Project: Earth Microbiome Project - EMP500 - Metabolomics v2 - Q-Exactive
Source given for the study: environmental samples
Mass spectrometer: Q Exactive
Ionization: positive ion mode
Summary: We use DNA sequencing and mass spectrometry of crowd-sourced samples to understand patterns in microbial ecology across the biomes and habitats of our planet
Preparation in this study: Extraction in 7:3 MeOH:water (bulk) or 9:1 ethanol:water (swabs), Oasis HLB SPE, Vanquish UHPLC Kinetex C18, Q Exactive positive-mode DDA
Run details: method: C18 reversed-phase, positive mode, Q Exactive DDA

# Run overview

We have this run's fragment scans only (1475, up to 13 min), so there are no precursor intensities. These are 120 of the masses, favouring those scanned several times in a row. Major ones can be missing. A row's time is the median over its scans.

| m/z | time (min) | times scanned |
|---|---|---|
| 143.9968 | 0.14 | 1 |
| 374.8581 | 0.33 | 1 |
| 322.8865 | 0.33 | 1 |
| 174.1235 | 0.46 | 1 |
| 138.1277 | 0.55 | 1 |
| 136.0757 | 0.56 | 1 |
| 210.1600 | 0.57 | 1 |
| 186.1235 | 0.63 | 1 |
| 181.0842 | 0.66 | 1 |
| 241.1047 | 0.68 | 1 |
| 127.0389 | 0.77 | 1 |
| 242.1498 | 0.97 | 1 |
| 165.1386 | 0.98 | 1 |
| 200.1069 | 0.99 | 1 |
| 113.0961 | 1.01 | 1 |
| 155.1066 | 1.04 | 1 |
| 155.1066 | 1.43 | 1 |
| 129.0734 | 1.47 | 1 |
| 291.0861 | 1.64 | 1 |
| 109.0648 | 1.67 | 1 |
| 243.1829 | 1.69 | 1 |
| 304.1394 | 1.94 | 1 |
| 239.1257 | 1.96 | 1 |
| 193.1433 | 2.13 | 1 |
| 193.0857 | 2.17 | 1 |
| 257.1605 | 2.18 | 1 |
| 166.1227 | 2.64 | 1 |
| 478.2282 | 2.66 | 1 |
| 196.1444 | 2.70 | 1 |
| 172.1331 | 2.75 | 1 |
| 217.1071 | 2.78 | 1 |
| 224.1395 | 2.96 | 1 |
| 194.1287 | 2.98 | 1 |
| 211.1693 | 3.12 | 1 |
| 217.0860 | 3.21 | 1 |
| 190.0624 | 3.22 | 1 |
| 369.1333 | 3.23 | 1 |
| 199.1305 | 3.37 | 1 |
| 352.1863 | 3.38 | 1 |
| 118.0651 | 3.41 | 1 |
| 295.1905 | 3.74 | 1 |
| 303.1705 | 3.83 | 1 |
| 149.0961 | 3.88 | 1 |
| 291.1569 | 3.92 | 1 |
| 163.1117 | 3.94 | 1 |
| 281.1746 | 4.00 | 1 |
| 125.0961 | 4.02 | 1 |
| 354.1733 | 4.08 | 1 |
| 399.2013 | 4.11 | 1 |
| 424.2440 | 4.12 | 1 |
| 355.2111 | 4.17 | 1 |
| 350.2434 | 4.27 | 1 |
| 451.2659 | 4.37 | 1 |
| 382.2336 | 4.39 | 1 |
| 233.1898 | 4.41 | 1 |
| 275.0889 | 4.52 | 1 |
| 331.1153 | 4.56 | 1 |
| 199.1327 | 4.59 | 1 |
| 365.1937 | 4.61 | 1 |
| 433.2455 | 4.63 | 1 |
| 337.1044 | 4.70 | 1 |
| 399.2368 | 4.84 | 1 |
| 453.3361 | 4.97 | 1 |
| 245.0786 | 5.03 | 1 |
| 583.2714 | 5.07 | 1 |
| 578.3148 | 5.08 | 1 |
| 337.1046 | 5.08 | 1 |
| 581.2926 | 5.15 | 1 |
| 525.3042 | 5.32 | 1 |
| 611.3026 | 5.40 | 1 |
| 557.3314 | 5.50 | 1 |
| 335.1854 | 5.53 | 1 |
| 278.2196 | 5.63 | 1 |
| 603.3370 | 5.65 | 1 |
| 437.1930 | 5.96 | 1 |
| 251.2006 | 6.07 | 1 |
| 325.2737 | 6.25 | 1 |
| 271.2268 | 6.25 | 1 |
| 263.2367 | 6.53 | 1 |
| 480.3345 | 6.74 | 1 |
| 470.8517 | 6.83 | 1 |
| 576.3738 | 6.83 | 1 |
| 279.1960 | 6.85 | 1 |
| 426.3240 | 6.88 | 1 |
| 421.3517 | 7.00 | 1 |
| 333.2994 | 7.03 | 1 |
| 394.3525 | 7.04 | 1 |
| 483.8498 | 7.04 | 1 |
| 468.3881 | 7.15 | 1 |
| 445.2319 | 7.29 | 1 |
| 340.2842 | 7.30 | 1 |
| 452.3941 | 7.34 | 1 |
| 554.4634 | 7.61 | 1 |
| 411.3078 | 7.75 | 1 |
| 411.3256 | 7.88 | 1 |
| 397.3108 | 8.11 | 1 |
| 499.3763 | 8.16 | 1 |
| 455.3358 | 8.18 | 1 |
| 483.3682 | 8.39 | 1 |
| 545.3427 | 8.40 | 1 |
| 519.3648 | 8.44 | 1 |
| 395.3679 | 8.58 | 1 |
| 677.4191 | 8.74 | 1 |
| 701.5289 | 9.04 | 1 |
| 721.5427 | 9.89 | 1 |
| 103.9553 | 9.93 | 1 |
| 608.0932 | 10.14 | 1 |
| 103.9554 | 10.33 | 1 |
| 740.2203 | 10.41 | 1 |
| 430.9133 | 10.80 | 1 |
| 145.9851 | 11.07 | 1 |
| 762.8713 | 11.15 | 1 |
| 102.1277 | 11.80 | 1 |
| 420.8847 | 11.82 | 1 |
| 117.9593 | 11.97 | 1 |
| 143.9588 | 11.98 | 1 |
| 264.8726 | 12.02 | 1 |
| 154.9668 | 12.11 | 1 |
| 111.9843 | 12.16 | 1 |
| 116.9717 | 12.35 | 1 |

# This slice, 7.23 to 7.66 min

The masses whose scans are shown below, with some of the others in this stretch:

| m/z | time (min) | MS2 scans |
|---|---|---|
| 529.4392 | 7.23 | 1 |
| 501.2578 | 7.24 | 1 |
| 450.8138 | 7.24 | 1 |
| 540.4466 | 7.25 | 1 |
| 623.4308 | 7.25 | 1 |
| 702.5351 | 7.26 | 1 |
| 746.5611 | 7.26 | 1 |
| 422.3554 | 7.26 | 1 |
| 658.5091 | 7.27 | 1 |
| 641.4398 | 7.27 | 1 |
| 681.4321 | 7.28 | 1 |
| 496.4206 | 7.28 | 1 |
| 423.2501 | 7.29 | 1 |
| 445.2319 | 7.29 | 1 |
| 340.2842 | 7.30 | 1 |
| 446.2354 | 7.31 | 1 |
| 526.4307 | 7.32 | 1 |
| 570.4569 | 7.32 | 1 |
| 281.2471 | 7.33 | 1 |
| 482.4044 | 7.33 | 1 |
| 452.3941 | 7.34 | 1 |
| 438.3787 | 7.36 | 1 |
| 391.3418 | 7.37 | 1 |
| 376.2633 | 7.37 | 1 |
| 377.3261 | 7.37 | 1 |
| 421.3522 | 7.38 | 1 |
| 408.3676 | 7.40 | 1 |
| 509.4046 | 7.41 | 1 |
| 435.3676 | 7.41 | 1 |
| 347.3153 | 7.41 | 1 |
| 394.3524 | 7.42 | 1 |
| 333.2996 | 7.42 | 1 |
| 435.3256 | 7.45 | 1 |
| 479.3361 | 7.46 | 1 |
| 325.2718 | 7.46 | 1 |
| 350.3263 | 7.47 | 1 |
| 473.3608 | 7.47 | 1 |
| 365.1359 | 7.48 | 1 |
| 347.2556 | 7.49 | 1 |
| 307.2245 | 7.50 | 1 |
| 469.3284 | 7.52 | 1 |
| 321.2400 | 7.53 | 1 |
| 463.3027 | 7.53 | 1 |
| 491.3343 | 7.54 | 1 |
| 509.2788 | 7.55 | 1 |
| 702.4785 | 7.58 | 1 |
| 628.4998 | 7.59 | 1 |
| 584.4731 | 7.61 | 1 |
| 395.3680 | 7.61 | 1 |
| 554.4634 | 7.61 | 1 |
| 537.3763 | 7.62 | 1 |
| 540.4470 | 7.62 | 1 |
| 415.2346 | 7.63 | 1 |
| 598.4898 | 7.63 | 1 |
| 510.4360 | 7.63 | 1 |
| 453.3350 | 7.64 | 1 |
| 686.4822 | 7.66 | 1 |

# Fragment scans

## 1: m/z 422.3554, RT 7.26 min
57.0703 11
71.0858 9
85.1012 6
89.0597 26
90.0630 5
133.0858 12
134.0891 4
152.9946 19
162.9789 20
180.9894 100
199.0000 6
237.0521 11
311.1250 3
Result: Best ion formula, uncertain: C23H49O6+. The selected precursor is its M+1 isotope peak.

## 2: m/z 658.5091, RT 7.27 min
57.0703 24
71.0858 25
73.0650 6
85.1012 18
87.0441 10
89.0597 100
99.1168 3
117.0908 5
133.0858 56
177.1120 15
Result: Tentatively C13-Alcohol-10-ethoxylate, CCCCCCCCCCCCCOCCOCCOCCOCCOCCOCCOCCOCCOCCOCCO or a related isomer (C33H68O11, [M+NH4]+).
Chance of each structure for C33H68O11 [M+NH4]+:
0.38 C13-Alcohol-10-ethoxylate, CCCCCCCCCCCCCOCCOCCOCCOCCOCCOCCOCCOCCOCCOCCO
0.04 CC(C)CCCCCCCCCCOCCOCCOCCOCCOCCOCCOCCOCCOCCOCCO
0.58 not listed
Assigned peaks:
57.0703 C4H9+
71.0858 C5H11+
73.0650 C4H9O+
85.1012 C6H13+
87.0441 C4H7O2+
89.0597 C4H9O2+
117.0908 C6H13O2+
133.0858 C6H13O3+
177.1120 C8H17O4+

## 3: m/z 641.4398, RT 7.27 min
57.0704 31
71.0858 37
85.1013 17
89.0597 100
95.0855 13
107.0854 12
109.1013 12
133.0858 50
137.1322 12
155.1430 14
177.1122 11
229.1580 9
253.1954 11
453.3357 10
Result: Best ion formula, uncertain: C39H61O7+. This spectrum alone may not be enough to confirm it.
Assigned peaks:
57.0704 C4H9+
71.0858 C5H11+
85.1013 C6H13+
95.0855 C7H11+
107.0854 C8H11+
109.1013 C8H13+
137.1322 C10H17+
155.1430 C10H19O+
229.1580 C16H21O+
253.1954 C19H25+
453.3357 C30H45O3+ (C9H16O4 lost)

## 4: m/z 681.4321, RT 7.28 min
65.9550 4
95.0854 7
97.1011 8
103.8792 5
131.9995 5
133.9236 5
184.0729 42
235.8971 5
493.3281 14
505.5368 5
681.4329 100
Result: Candidate ion formulas, none certain: C36H61N2O10+, score 0.17. Low-mass fragments fit 97.1011 C7H13+, 95.0854 C7H11+.

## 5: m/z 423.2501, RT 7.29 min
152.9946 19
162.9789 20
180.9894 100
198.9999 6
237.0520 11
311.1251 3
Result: [M+H]+ of C20H39O7P; best candidate, uncertain: dibutyl 2-dibutoxyphosphorylbutanedioate, CCCCOC(=O)CC(C(=O)OCCCC)P(=O)(OCCCC)OCCCC.
Chance of each structure for C20H39O7P [M+H]+:
0.63 dibutyl 2-dibutoxyphosphorylbutanedioate, CCCCOC(=O)CC(C(=O)OCCCC)P(=O)(OCCCC)OCCCC
0.37 not listed
Assigned peaks:
152.9946 C3H6O5P+
162.9789 C4H4O5P+
180.9894 C4H6O6P+
198.9999 C4H8O7P+
237.0520 C8H14O6P+ (C12H26O lost)

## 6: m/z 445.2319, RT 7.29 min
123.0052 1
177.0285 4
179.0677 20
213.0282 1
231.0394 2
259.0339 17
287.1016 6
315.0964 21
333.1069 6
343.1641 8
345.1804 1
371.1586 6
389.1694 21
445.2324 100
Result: Comes out with scan 5, and the two masses fit one molecule, C20H39O7P, as [M+H]+ there and [M+Na]+ here. [M+Na]+ of C20H39O7P; best candidate, uncertain: dibutyl 2-dibutoxyphosphorylbutanedioate, CCCCOC(=O)CC(C(=O)OCCCC)P(=O)(OCCCC)OCCCC.
Chance of each structure for C20H39O7P [M+Na]+:
0.54 dibutyl 2-dibutoxyphosphorylbutanedioate, CCCCOC(=O)CC(C(=O)OCCCC)P(=O)(OCCCC)OCCCC
0.06 CC(C)COC(=O)CC(C(=O)OCC(C)C)P(=O)(OCC(C)C)OCC(C)C (in silico)
0.40 not listed
Assigned peaks:
123.0052 C4H4NaO3+
177.0285 C4H11NaO4P+
179.0677 C8H12NaO3+
213.0282 C7H11NaO4P+
231.0394 C7H13NaO5P+
259.0339 C8H13NaO6P+ (C12H26O lost)
287.1016 C11H21NaO5P+ (C9H18O2 lost)
315.0964 C12H21NaO6P+ (C8H18O lost)
333.1069 C12H23NaO7P+ (C8H16 lost)
343.1641 C15H29NaO5P+ (C5H10O2 lost)
345.1804 C15H31NaO5P+ (C5H8O2 lost)
371.1586 C16H29NaO6P+ (C4H10O lost)
389.1694 C16H31NaO7P+ (C4H8 lost)
445.2324 C20H39NaO7P+ precursor

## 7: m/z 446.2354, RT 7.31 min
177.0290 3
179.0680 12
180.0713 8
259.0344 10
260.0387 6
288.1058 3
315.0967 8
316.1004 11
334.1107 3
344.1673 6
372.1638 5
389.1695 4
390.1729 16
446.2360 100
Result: Composition C20H39NaO7P+; not identified further. The selected precursor is its M+1 isotope peak.

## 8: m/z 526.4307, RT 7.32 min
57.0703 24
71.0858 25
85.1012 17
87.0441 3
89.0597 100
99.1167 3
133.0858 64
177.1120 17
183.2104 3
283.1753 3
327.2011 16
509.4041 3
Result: Tentatively CCCCCCCCCCCCCOCCOCCOCCOCCOCCOCCOCCO or a related isomer (C27H56O8, [M+NH4]+).
Assigned peaks:
57.0703 C4H9+
71.0858 C5H11+
85.1012 C6H13+
327.2011 C14H31O8+ (C13H29N lost)

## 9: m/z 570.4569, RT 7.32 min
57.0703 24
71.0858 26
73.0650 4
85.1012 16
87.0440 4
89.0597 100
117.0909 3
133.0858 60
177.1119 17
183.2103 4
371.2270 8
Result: Tentatively CCCCCCCCCCCCCOCCOCCOCCOCCOCCOCCOCCOCCO or a related isomer (C29H60O9, [M+NH4]+).
Chance of each structure for C29H60O9 [M+NH4]+:
0.41 CCCCCCCCCCCCCOCCOCCOCCOCCOCCOCCOCCOCCO
0.10 CC(C)CCCCCCCCCCOCCOCCOCCOCCOCCOCCOCCOCCO
0.49 not listed
Assigned peaks:
57.0703 C4H9+
71.0858 C5H11+
85.1012 C6H13+
89.0597 C4H9O2+
133.0858 C6H13O3+
177.1119 C8H17O4+
371.2270 C16H35O9+ (C13H29N lost)

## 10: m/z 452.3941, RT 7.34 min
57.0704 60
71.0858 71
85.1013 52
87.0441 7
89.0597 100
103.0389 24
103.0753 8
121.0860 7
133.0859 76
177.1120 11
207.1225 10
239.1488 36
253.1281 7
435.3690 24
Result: Tentatively CCCCCCCCCCCCCCOCCOCCOCCOCCOCCO or a related isomer (C24H50O6, [M+NH4]+). Class: Organooxygen compounds.
Assigned peaks:
57.0704 C4H9+
71.0858 C5H11+
85.1013 C6H13+
87.0441 C4H7O2+
103.0389 C4H7O3+
103.0753 C5H11O2+
121.0860 C5H13O3+
207.1225 C9H19O5+
239.1488 C10H23O6+
435.3690 C24H51O6+ (NH3 lost)

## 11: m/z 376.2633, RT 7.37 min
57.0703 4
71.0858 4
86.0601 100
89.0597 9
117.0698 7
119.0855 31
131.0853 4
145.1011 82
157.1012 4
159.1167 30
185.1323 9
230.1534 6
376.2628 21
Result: Best ion formula, uncertain: C26H34NO+.
Assigned peaks:
86.0601 C4H8NO+
117.0698 C9H9+
119.0855 C9H11+
131.0853 C10H11+
145.1011 C11H13+
159.1167 C12H15+
185.1323 C14H17+ (C12H17NO lost)
230.1534 C15H20NO+ (C11H14 lost)
376.2628 C26H34NO+ precursor

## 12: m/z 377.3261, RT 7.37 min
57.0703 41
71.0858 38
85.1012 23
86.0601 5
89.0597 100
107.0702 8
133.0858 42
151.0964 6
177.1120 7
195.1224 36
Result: Tentatively 2-[2-[2-(2-tridecoxyethoxy)ethoxy]ethoxy]ethanol, CCCCCCCCCCCCCOCCOCCOCCOCCO or a related isomer (C21H44O5, [M+H]+). Class: Organooxygen compounds.
Assigned peaks:
57.0703 C4H9+
71.0858 C5H11+
85.1012 C6H13+
107.0702 C4H11O3+
151.0964 C6H15O4+
195.1224 C8H19O5+ (C13H26 lost)

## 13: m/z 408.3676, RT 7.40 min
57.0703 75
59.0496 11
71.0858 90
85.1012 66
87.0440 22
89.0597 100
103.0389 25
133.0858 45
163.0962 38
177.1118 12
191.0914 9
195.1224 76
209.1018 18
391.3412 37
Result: Tentatively 2-[2-[2-(2-tetradecoxyethoxy)ethoxy]ethoxy]ethanol, CCCCCCCCCCCCCCOCCOCCOCCOCCO or a related isomer (C22H46O5, [M+NH4]+).
Chance of each structure for C22H46O5 [M+NH4]+:
0.20 2-[2-[2-(2-tetradecoxyethoxy)ethoxy]ethoxy]ethanol, CCCCCCCCCCCCCCOCCOCCOCCOCCO
0.80 not listed
Assigned peaks:
57.0703 C4H9+
59.0496 C3H7O+
71.0858 C5H11+
85.1012 C6H13+
87.0440 C4H7O2+
103.0389 C4H7O3+
163.0962 C7H15O4+
195.1224 C8H19O5+
391.3412 C22H47O5+ (NH3 lost)

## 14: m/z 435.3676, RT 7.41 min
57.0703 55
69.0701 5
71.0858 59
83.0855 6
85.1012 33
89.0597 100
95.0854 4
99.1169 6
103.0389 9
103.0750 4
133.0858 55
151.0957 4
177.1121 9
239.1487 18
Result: Elutes with scan 10, and together they fit one molecule, C24H50O6, as [M+NH4]+ there and [M+H]+ here. Tentatively CCCCCCCCCCCCCCOCCOCCOCCOCCOCCO or a related isomer (C24H50O6, [M+H]+).
Assigned peaks:
57.0703 C4H9+
69.0701 C5H9+
71.0858 C5H11+
83.0855 C6H11+
85.1012 C6H13+
95.0854 C7H11+
99.1169 C7H15+
103.0389 C4H7O3+
239.1487 C10H23O6+ (C14H28 lost)

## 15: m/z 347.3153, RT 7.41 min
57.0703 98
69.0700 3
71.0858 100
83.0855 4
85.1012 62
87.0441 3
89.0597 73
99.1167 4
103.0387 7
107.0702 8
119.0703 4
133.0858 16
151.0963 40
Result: Likely 2-[2-(2-tetradecoxyethoxy)ethoxy]ethanol, CCCCCCCCCCCCCCOCCOCCOCCO or a close isomer (C20H42O4, [M+H]+).
Assigned peaks:
57.0703 C4H9+
71.0858 C5H11+
83.0855 C6H11+
85.1012 C6H13+
103.0387 C4H7O3+
107.0702 C4H11O3+
151.0963 C6H15O4+ (C14H28 lost)

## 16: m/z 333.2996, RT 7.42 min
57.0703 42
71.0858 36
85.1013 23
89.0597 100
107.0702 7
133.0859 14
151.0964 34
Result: Tentatively 2-[2-(2-tridecoxyethoxy)ethoxy]ethanol, CCCCCCCCCCCCCOCCOCCOCCO or a related isomer (C19H40O4, [M+H]+). Class: Organooxygen compounds.
Assigned peaks:
57.0703 C4H9+
71.0858 C5H11+
85.1013 C6H13+
107.0702 C4H11O3+
151.0964 C6H15O4+ (C13H26 lost)

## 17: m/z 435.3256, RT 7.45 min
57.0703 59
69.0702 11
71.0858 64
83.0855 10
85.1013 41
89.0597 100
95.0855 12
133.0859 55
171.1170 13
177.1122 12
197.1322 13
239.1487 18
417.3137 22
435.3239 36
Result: Best ion formula, uncertain: C30H43O2+. This scan alone may not settle the call.
Assigned peaks:
57.0703 C4H9+
69.0702 C5H9+
71.0858 C5H11+
83.0855 C6H11+
85.1013 C6H13+
95.0855 C7H11+
171.1170 C13H15+
197.1322 C15H17+
417.3137 C30H41O+ (H2O lost)
435.3239 C30H43O2+ precursor

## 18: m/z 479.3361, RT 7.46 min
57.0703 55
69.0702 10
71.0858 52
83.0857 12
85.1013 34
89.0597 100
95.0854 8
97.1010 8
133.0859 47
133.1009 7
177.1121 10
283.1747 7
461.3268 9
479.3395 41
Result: Composition C28H47O6+; not identified further.
Assigned peaks:
57.0703 C4H9+
69.0702 C5H9+
71.0858 C5H11+
83.0857 C6H11+
85.1013 C6H13+
95.0854 C7H11+
97.1010 C7H13+
133.1009 C10H13+
461.3268 C28H45O5+ (H2O lost)
479.3395 C28H47O6+ precursor

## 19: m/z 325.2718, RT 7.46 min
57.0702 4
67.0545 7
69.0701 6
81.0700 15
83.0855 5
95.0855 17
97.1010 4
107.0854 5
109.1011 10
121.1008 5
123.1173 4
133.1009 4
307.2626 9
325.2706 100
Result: Low-mass fragments fit 123.1173 C9H15+, 121.1008 C9H13+, 109.1011 C8H13+, 107.0854 C8H11+, 97.1010 C7H13+, 95.0855 C7H11+, 83.0855 C6H11+, 81.0700 C6H9+, 69.0701 C5H9+, 67.0545 C5H7+, 57.0702 C4H9+.

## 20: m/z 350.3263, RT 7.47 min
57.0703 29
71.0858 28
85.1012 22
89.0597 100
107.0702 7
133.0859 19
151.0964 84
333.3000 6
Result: Appears at about the same time as scan 16, and the two masses fit one molecule, C19H40O4, as [M+H]+ there and [M+NH4]+ here. Tentatively 2-[2-(2-tridecoxyethoxy)ethoxy]ethanol, CCCCCCCCCCCCCOCCOCCOCCO or a related isomer (C19H40O4, [M+NH4]+).
Assigned peaks:
57.0703 C4H9+
71.0858 C5H11+
85.1012 C6H13+
107.0702 C4H11O3+
151.0964 C6H15O4+ (C13H29N lost)
333.3000 C19H41O4+ (NH3 lost)

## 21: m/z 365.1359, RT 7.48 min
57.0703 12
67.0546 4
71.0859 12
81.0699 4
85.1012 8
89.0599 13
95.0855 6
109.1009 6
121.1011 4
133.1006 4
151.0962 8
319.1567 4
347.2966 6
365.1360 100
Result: Best ion formula, uncertain: C20H22NaO5+.
Assigned peaks:
57.0703 C4H9+
67.0546 C5H7+
71.0859 C5H11+
81.0699 C6H9+
85.1012 C6H13+
95.0855 C7H11+
109.1009 C8H13+
121.1011 C9H13+
133.1006 C10H13+
151.0962 C6H15O4+
365.1360 C20H22NaO5+ precursor

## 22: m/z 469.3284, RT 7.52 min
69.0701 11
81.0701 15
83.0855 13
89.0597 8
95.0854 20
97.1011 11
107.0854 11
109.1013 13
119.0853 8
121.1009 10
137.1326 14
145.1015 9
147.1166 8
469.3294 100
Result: Best ion formula, uncertain: C28H46NaO4+.
Assigned peaks:
69.0701 C5H9+
81.0701 C6H9+
83.0855 C6H11+
95.0854 C7H11+
97.1011 C7H13+
107.0854 C8H11+
109.1013 C8H13+
119.0853 C9H11+
121.1009 C9H13+
137.1326 C10H17+
145.1015 C11H13+
147.1166 C11H15+
469.3294 C28H46NaO4+ precursor

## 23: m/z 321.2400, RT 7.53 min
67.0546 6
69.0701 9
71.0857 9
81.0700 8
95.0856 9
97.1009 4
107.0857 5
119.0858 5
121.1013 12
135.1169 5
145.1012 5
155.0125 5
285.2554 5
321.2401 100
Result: Best ion formula, uncertain: C18H34NaO3+. This spectrum alone may not be enough to confirm it.
Chance of each structure for C18H34O3 [M+Na]+:
0.15 FA 18:1+1O, CCCCCCCCC1OC1CCCCCCCC(=O)O
0.85 not listed
Assigned peaks:
67.0546 C5H7+
69.0701 C5H9+
71.0857 C5H11+
81.0700 C6H9+
95.0856 C7H11+
97.1009 C7H13+
107.0857 C8H11+
119.0858 C9H11+
121.1013 C9H13+
135.1169 C10H15+
145.1012 C11H13+
321.2401 C18H34NaO3+ precursor

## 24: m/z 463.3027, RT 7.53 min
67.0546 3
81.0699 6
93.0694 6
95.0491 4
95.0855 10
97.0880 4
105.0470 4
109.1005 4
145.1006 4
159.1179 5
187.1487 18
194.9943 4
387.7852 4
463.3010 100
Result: Best ion formula, uncertain: C25H44NaO6+. This ion alone may not settle the call.
Assigned peaks:
67.0546 C5H7+
81.0699 C6H9+
93.0694 C7H9+
95.0491 C6H7O+
95.0855 C7H11+
109.1005 C8H13+
145.1006 C11H13+
187.1487 C14H19+
463.3010 C25H44NaO6+ precursor

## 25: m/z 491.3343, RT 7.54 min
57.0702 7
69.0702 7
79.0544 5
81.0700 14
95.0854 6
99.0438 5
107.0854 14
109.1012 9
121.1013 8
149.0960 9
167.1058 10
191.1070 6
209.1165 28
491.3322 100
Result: Candidate ion formulas, none certain: C27H48NaO6+, score 0.20. Low-mass fragments fit 149.0960 C10H13O+, 121.1013 C9H13+, 109.1012 C8H13+, 107.0854 C8H11+, 99.0438 C5H7O2+, 95.0854 C7H11+, 81.0700 C6H9+, 79.0544 C6H7+, 69.0702 C5H9+, 57.0702 C4H9+.

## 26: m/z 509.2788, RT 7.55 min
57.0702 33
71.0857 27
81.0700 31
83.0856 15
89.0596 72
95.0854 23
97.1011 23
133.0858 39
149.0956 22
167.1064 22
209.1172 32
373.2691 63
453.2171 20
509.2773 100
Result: Best ion formula, uncertain: C29H43NaO4P+. This ion alone may not settle the call.

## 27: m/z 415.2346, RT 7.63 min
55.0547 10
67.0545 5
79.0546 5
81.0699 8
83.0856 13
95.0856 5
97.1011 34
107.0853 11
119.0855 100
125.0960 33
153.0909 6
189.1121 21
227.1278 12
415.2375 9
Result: Low-mass fragments fit 153.0909 C9H13O2+, 125.0960 C8H13O+, 119.0855 C9H11+, 107.0853 C8H11+, 97.1011 C7H13+, 95.0856 C7H11+, 83.0856 C6H11+, 81.0699 C6H9+, 55.0547 C4H7+.

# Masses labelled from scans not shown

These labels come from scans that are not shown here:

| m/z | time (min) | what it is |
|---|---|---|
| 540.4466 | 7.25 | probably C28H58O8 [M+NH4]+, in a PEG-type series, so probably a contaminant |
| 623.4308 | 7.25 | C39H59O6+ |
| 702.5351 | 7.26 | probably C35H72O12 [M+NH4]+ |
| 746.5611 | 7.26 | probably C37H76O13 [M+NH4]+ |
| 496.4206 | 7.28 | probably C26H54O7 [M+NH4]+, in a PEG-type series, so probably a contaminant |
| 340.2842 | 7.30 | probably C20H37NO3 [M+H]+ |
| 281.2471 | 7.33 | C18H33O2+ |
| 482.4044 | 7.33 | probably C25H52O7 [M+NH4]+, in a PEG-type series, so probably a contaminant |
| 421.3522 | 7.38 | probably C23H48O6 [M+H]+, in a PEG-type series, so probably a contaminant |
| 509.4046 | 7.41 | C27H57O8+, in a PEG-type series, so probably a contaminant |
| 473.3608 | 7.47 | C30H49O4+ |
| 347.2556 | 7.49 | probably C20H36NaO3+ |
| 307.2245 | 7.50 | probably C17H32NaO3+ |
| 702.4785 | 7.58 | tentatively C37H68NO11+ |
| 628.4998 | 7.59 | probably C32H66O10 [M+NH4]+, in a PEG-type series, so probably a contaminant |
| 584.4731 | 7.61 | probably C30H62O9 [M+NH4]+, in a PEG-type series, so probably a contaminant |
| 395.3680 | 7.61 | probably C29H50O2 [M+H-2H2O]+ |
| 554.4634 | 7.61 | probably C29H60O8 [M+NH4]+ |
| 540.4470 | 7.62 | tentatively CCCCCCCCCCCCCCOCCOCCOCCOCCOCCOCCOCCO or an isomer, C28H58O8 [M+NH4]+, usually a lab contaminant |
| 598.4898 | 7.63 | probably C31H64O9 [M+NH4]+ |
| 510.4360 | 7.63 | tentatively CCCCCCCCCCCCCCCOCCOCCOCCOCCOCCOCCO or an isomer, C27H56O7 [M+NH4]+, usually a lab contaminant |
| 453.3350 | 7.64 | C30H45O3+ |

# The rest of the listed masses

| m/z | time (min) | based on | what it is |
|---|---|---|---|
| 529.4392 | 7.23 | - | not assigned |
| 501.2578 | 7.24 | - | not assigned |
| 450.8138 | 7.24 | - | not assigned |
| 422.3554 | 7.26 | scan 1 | perhaps an isotope peak of C23H49O6+ |
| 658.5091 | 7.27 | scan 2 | tentatively C13-Alcohol-10-ethoxylate or an isomer, C33H68O11 [M+NH4]+, usually a lab contaminant |
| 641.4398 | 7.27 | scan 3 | tentatively C39H61O7+ |
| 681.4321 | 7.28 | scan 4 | not assigned |
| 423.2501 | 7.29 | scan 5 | tentatively dibutyl 2-dibutoxyphosphorylbutanedioate, C20H39O7P [M+H]+, usually a lab contaminant |
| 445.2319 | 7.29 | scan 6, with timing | probably [M+Na]+ of the molecule that gives 423.2501 (tentatively dibutyl 2-dibutoxyphosphorylbutanedioate), usually a lab contaminant |
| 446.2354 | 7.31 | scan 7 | perhaps an isotope peak of C20H39NaO7P+ |
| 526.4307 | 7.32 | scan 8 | tentatively CCCCCCCCCCCCCOCCOCCOCCOCCOCCOCCOCCO or an isomer, C27H56O8 [M+NH4]+, usually a lab contaminant |
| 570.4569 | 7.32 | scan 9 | tentatively CCCCCCCCCCCCCOCCOCCOCCOCCOCCOCCOCCOCCO or an isomer, C29H60O9 [M+NH4]+, usually a lab contaminant |
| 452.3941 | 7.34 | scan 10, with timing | probably [M+NH4]+ of the molecule that gives 435.3676 (tentatively CCCCCCCCCCCCCCOCCOCCOCCOCCOCCO or an isomer), usually a lab contaminant |
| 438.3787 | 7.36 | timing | probably [M+NH4]+ of the molecule that gives 421.3522 (C23H48O6), in a PEG-type series, so probably a contaminant |
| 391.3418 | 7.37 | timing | probably [M+H]+ of the molecule that gives 408.3676 (C22H46O5), usually a lab contaminant |
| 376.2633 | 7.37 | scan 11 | tentatively C26H34NO+ |
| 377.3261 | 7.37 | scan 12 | tentatively 2-[2-[2-(2-tridecoxyethoxy)ethoxy]ethoxy]ethanol or an isomer, C21H44O5 [M+H]+, usually a lab contaminant |
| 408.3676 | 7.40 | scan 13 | tentatively 2-[2-[2-(2-tetradecoxyethoxy)ethoxy]ethoxy]ethanol or an isomer, C22H46O5 [M+NH4]+, usually a lab contaminant |
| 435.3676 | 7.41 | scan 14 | tentatively CCCCCCCCCCCCCCOCCOCCOCCOCCOCCO or an isomer, C24H50O6 [M+H]+, usually a lab contaminant |
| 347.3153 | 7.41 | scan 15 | likely 2-[2-(2-tetradecoxyethoxy)ethoxy]ethanol or an isomer, C20H42O4 [M+H]+, usually a lab contaminant |
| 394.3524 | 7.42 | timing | probably [M+NH4]+ of the molecule that gives 377.3261 (C21H44O5), usually a lab contaminant |
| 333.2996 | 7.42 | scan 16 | tentatively 2-[2-(2-tridecoxyethoxy)ethoxy]ethanol or an isomer, C19H40O4 [M+H]+, usually a lab contaminant |
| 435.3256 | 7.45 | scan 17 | tentatively C30H43O2+ |
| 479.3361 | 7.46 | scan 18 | C28H47O6+ |
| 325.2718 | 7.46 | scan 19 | not assigned |
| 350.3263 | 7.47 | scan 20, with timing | probably [M+NH4]+ of the molecule that gives 333.2996 (tentatively 2-[2-(2-tridecoxyethoxy)ethoxy]ethanol or an isomer), usually a lab contaminant |
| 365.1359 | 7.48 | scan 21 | tentatively C20H22NaO5+ |
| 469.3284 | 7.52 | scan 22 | tentatively C28H46NaO4+ |
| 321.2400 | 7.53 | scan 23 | tentatively C18H34NaO3+ |
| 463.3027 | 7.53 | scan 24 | tentatively C25H44NaO6+ |
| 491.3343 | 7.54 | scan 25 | not assigned |
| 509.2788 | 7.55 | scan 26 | tentatively C29H43NaO4P+ |
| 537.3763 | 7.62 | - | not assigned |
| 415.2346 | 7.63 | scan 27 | not assigned |
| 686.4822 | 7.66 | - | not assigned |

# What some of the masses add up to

- At 7.29 min, 2 masses probably come from one molecule, tentatively dibutyl 2-dibutoxyphosphorylbutanedioate (C20H39O7P), usually a lab contaminant: 423.2501 [M+H]+ and 445.2319 [M+Na]+.
- At 7.37 min, 2 masses probably come from one molecule, tentatively 2-[2-[2-(2-tridecoxyethoxy)ethoxy]ethoxy]ethanol or an isomer (C21H44O5), usually a lab contaminant: 377.3261 [M+H]+ and 394.3524 [M+NH4]+.
- At 7.38 min, 2 masses probably come from one molecule, C23H48O6, in a PEG-type series, so probably a contaminant: 421.3522 [M+H]+ and 438.3787 [M+NH4]+.
- At 7.40 min, 2 masses probably come from one molecule, tentatively 2-[2-[2-(2-tetradecoxyethoxy)ethoxy]ethoxy]ethanol or an isomer (C22H46O5), usually a lab contaminant: 408.3676 [M+NH4]+ and 391.3418 [M+H]+.
- At 7.41 min, 2 masses probably come from one molecule, tentatively CCCCCCCCCCCCCCOCCOCCOCCOCCOCCO or an isomer (C24H50O6), usually a lab contaminant: 435.3676 [M+H]+ and 452.3941 [M+NH4]+.
- At 7.42 min, 2 masses probably come from one molecule, tentatively 2-[2-(2-tridecoxyethoxy)ethoxy]ethanol or an isomer (C19H40O4), usually a lab contaminant: 333.2996 [M+H]+ and 350.3263 [M+NH4]+.